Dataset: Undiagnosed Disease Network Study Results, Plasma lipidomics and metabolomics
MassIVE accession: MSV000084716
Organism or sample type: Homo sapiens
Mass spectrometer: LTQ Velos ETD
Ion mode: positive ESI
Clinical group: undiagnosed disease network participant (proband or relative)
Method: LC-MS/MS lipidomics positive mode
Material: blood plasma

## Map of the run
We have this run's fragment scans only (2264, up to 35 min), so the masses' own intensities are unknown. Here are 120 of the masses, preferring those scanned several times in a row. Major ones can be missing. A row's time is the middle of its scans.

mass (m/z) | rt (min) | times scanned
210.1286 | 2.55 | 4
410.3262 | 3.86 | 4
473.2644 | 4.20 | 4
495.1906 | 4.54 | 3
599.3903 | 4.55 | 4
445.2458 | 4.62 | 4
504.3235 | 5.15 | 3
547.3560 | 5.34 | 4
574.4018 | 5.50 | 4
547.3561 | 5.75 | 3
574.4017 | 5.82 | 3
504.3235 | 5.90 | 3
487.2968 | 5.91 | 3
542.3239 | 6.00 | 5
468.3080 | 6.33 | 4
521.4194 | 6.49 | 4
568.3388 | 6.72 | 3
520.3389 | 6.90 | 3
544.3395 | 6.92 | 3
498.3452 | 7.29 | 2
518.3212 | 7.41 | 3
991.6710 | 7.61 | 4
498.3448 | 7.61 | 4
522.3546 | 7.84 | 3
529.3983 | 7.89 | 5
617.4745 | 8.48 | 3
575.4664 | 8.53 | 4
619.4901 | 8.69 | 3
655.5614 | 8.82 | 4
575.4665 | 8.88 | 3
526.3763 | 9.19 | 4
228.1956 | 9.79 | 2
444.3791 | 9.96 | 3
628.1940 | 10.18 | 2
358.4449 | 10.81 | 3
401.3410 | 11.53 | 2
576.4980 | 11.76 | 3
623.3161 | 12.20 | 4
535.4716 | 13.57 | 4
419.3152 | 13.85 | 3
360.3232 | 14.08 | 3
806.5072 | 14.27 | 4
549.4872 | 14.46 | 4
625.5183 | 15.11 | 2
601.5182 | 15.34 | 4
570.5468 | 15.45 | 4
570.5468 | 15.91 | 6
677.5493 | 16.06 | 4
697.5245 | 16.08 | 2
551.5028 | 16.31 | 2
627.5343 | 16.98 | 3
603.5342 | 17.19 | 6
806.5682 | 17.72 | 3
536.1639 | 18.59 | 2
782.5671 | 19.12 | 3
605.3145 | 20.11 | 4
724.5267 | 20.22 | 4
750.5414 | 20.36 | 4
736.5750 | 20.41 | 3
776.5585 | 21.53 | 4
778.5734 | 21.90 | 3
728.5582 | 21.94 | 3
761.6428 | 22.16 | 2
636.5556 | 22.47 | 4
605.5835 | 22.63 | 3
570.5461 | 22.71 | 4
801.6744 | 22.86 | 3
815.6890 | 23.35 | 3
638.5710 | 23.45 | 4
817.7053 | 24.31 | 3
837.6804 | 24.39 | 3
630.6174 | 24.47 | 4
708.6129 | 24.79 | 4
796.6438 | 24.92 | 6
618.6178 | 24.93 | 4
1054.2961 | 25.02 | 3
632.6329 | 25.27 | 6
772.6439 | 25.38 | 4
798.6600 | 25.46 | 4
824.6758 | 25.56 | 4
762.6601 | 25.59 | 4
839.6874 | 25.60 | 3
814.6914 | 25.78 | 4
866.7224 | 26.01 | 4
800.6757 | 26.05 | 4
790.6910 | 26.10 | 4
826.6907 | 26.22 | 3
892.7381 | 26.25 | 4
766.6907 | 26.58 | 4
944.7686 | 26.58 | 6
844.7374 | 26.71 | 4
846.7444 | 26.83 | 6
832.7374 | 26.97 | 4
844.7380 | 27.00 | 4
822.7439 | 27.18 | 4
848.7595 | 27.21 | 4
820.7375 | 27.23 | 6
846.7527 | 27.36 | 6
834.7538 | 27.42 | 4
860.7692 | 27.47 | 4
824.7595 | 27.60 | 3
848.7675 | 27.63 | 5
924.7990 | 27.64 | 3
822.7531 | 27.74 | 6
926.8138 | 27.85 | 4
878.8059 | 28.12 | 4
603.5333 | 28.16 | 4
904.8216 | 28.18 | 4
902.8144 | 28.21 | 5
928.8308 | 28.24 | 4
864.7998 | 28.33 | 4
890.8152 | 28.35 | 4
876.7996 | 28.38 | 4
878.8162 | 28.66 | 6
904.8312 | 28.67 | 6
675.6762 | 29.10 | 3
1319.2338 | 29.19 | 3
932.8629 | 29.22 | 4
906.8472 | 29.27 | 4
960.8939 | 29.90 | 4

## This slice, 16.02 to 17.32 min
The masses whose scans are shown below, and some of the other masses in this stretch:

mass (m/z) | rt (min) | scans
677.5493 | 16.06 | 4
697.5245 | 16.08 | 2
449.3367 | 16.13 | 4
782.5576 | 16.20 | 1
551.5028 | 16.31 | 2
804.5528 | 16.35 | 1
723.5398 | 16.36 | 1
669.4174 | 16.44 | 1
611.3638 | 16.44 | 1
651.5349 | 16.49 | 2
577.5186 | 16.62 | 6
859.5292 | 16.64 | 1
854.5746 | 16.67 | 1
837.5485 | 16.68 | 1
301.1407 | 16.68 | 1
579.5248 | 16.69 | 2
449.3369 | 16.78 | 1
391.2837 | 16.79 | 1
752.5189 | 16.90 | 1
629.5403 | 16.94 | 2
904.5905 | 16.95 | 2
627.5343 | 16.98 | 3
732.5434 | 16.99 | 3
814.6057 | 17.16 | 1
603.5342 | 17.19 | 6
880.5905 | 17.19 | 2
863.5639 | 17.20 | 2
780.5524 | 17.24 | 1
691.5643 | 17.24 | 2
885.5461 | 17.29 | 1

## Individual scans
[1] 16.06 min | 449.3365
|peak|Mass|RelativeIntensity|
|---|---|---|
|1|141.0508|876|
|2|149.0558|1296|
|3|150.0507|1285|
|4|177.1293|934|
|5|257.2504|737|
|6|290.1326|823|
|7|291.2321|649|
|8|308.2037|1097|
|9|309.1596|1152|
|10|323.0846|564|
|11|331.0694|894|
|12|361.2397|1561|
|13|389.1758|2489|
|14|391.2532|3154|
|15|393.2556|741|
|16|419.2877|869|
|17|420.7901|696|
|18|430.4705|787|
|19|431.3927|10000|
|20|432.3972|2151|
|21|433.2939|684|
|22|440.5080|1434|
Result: Ion formula probably C26H45N2O4+. This scan alone may not settle the call. Much of the strong signal is not assigned to this ion.

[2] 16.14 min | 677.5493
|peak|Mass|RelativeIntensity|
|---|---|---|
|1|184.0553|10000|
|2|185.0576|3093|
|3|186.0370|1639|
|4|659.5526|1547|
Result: Ion formula probably C37H76N2O6P+. What was isolated is the M+2 isotope of that ion.

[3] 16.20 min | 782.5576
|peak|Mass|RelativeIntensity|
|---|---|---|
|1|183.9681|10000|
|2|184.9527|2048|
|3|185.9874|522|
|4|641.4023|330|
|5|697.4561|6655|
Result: Ion formula probably C44H79NO8P+. What was isolated is the M+2 isotope of that ion.

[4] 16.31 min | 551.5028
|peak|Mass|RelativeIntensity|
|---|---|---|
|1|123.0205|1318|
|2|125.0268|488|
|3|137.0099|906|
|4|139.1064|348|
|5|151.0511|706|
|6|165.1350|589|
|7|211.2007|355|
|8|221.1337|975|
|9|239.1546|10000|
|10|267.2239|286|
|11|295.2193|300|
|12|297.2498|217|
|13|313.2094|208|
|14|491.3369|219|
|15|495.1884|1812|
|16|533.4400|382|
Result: Composition C35H67O4+; not identified further. This scan alone may not settle the call. Much of the strong signal is not assigned to this ion.

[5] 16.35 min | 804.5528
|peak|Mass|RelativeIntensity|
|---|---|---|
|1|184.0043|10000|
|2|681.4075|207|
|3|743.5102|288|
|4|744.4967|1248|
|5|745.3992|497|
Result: Ion formula probably C46H79NO8P+. This scan alone may not settle the call.

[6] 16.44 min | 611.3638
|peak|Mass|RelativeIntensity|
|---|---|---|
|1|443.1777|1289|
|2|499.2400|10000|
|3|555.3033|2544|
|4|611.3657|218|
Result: Ion formula probably C40H52O3P+. Confidence 0.66.
Peak formulas, by exact mass: 443.1777: C28H28O3P+; 499.2400: C32H36O3P+; 555.3033: C36H44O3P+ loss of C4H8; 611.3657: C40H52O3P+ precursor
Structure candidates for C40H51O3P [M+H]+, most likely first: CC(C)(C)c1ccc(OP(Oc2ccc(-c3ccccc3)cc2)Oc2ccc(C(C)(C)C)cc2C(C)(C)C)c(C(C)(C)C)c1 (in silico), p=0.10; something else, p=0.90

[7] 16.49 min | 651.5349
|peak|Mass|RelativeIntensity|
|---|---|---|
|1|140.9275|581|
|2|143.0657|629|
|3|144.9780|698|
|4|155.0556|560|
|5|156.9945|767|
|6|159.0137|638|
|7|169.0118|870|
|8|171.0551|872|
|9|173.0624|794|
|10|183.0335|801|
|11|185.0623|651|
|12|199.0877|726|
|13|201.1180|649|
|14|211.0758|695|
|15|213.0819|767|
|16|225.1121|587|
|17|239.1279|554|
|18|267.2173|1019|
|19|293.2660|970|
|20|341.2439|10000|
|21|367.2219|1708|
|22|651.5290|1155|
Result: Composition C43H71O4+; not identified further. This scan alone may not settle the call. Much of the strong signal is not assigned to this ion.

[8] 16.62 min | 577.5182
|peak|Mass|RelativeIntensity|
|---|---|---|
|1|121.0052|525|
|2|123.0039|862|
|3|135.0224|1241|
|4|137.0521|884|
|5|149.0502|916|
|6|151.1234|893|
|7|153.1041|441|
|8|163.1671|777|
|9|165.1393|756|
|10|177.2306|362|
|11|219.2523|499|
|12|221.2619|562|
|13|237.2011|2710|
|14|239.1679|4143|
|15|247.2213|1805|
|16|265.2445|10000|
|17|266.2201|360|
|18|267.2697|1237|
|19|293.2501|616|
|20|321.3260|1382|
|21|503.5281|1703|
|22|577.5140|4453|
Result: Composition C37H69O4+; not identified further. This scan alone may not settle the call. Much of the strong signal is not assigned to this ion.

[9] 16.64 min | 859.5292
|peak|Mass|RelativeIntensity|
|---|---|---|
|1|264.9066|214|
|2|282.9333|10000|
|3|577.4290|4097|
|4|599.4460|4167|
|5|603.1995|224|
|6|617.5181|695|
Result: Composition C43H81NaO13P+; not identified further. This scan alone may not settle the call. Much of the strong signal is not assigned to this ion.

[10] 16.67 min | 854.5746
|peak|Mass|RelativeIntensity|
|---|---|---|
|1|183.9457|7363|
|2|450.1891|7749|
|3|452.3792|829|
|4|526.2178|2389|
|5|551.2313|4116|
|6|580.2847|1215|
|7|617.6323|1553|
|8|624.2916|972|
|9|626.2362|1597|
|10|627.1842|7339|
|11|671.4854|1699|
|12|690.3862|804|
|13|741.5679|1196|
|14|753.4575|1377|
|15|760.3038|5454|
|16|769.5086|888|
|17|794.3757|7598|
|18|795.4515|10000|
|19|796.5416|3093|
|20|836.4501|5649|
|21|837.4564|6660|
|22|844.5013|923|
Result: Ion formula probably C43H85NO13P+. This ion alone may not settle the call. Much of the strong signal is not assigned to this ion.

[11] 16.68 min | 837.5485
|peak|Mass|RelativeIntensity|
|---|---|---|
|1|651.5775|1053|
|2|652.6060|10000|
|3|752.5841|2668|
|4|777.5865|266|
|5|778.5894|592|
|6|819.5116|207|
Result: Composition C43H82O13P+; not identified further. This ion alone may not settle the call.

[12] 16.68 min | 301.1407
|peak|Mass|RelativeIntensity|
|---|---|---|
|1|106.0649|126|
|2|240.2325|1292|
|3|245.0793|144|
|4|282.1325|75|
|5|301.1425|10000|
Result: Ion formula probably C16H22NaO4+.

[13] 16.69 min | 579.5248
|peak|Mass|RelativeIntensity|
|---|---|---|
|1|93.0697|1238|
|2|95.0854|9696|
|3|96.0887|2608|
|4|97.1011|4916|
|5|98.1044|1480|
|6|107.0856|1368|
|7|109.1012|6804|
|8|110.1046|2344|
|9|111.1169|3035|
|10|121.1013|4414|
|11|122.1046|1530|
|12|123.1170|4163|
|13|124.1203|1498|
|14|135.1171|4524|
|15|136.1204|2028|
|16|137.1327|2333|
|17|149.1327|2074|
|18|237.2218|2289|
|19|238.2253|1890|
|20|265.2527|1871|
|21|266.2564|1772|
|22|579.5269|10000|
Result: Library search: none. Formula candidates: C39H67N2O+ 0.11. Small ions: 149.1327 C11H17+, 137.1327 C10H17+, 135.1171 C10H15+, 123.1170 C9H15+, 121.1013 C9H13+, 111.1169 C8H15+, 109.1012 C8H13+, 107.0856 C8H11+, 97.1011 C7H13+, 95.0854 C7H11+, 93.0697 C7H9+.

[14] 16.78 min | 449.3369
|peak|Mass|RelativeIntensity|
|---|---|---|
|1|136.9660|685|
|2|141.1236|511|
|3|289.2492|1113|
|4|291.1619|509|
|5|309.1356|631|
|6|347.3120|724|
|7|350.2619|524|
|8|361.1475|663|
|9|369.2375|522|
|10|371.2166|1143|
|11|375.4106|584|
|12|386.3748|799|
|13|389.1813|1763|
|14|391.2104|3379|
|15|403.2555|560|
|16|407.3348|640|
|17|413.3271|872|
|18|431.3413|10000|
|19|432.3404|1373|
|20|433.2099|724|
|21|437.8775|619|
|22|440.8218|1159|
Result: Ion formula probably C26H45N2O4+. This scan alone may not settle the call. Much of the strong signal is not assigned to this ion.

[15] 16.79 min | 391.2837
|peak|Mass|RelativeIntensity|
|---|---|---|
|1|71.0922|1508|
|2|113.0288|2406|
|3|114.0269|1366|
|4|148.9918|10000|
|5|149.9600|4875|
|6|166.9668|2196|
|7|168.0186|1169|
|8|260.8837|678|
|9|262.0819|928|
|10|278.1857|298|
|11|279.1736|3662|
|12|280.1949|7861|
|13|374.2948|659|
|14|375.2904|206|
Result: Ion formula probably C24H39O4+. This scan alone may not settle the call. Much of the strong signal is not assigned to this ion.

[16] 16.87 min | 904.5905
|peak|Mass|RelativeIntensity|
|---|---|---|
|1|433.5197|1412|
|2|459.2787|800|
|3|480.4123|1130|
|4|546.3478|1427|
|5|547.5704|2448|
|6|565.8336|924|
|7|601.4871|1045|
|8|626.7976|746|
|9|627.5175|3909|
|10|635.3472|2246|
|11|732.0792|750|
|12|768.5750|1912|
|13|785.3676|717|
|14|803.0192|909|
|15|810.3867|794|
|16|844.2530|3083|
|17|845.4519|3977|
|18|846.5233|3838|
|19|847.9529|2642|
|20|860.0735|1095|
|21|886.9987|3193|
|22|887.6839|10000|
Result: Ion formula probably C47H87NO13P+. Much of the strong signal is not assigned to this ion.

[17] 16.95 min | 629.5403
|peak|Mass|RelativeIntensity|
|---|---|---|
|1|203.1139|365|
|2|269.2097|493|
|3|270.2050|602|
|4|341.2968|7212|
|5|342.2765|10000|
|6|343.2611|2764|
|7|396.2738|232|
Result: Ion formula probably C41H71O4+.

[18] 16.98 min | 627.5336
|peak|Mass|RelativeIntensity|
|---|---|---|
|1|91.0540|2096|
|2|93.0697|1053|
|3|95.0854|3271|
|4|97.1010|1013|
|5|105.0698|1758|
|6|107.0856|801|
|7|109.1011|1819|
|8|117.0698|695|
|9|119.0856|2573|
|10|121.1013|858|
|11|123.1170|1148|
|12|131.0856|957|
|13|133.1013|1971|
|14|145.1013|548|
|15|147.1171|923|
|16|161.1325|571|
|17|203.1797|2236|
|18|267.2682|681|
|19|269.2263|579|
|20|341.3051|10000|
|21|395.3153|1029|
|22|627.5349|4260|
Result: Ion formula probably C41H71O4+.
Peak formulas, by exact mass: 91.0540: C7H7+; 93.0697: C7H9+; 95.0854: C7H11+; 97.1010: C7H13+; 105.0698: C8H9+; 107.0856: C8H11+; 109.1011: C8H13+; 117.0698: C9H9+; 119.0856: C9H11+; 121.1013: C9H13+; 123.1170: C9H15+; 131.0856: C10H11+; 133.1013: C10H13+; 145.1013: C11H13+; 147.1171: C11H15+; 161.1325: C12H17+; 203.1797: C15H23+; 267.2682: C18H35O+; 269.2263: C20H29+; 341.3051: C21H41O3+; 395.3153: C24H43O4+; 627.5349: C41H71O4+ precursor

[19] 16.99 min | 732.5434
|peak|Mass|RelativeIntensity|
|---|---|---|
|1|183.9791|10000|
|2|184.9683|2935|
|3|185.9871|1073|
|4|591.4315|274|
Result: Ion formula probably C40H77NO8P+. What was isolated is the M+2 isotope of that ion. Confidence 0.66.

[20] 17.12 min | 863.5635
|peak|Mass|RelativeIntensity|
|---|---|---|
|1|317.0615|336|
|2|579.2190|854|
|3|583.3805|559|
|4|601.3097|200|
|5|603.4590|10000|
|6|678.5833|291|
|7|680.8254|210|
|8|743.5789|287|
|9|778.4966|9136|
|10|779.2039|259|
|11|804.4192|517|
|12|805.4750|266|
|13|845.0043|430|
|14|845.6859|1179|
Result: Ion formula probably C45H84O13P+. This scan alone may not settle the call.

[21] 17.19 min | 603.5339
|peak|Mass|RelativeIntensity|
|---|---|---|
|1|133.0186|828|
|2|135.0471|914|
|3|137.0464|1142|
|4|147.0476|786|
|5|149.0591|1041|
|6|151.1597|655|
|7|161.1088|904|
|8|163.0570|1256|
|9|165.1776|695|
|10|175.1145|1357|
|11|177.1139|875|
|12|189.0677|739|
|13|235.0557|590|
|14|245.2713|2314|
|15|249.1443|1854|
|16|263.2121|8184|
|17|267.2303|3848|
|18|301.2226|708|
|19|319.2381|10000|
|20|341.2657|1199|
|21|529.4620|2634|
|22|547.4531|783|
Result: Ion formula probably C39H71O4+. This scan alone may not settle the call. Much of the strong signal is not assigned to this ion.

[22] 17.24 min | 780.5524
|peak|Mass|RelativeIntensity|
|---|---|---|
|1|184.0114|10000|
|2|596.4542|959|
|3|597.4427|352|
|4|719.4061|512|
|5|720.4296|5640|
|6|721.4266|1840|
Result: Ion formula probably C44H79NO8P+.

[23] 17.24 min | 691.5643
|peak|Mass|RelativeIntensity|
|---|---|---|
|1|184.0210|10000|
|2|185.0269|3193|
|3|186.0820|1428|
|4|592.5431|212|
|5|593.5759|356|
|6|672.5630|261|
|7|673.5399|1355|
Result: Likely inorganic or metal-containing ion. This scan alone may not settle the call. Confidence 0.78.

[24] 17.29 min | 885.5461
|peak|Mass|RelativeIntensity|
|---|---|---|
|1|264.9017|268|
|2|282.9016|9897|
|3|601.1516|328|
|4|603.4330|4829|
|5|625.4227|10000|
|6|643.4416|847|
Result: Ion formula probably C45H83NaO13P+. This scan alone may not settle the call.

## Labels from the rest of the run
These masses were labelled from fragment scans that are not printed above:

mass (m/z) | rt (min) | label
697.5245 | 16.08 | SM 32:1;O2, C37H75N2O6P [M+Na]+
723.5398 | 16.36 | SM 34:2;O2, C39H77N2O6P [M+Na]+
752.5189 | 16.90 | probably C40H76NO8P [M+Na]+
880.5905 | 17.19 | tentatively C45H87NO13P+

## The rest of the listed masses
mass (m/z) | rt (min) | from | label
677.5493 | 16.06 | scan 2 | perhaps an isotope peak of C37H76N2O6P+
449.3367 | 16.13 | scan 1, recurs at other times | tentatively C26H45N2O4+ (the spectrum may be mixed) (perhaps background, or a peak's tail)
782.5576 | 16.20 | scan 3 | perhaps an isotope peak of C44H79NO8P+
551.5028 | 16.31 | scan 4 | probably C35H67O4+ (the spectrum may be mixed)
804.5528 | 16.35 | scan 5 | tentatively C46H79NO8P+
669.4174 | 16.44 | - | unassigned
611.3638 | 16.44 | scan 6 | tentatively C40H52O3P+
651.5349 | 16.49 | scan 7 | probably C43H71O4+ (the spectrum may be mixed)
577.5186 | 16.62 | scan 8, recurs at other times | probably C37H69O4+ (the spectrum may be mixed) (perhaps background, or a peak's tail)
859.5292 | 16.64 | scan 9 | probably C43H81NaO13P+ (the spectrum may be mixed)
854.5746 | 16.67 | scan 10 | tentatively C43H85NO13P+ (the spectrum may be mixed)
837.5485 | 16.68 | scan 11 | probably C43H82O13P+
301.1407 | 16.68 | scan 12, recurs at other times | tentatively C16H22NaO4+ (perhaps background, or a peak's tail)
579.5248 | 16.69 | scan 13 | unassigned
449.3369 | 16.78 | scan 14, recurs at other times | tentatively C26H45N2O4+ (the spectrum may be mixed) (perhaps background, or a peak's tail)
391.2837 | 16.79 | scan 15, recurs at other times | tentatively C24H39O4+ (the spectrum may be mixed) (perhaps background, or a peak's tail)
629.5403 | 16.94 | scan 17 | perhaps an isotope peak of C41H71O4+
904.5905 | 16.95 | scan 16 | tentatively C47H87NO13P+ (the spectrum may be mixed)
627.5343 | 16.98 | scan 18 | tentatively C41H71O4+
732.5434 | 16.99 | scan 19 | perhaps an isotope peak of C40H77NO8P+
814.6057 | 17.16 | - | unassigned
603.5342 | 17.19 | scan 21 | tentatively C39H71O4+ (the spectrum may be mixed)
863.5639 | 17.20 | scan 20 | tentatively C45H84O13P+
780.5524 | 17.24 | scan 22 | tentatively C44H79NO8P+
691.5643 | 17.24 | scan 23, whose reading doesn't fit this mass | unassigned
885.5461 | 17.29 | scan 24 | tentatively C45H83NaO13P+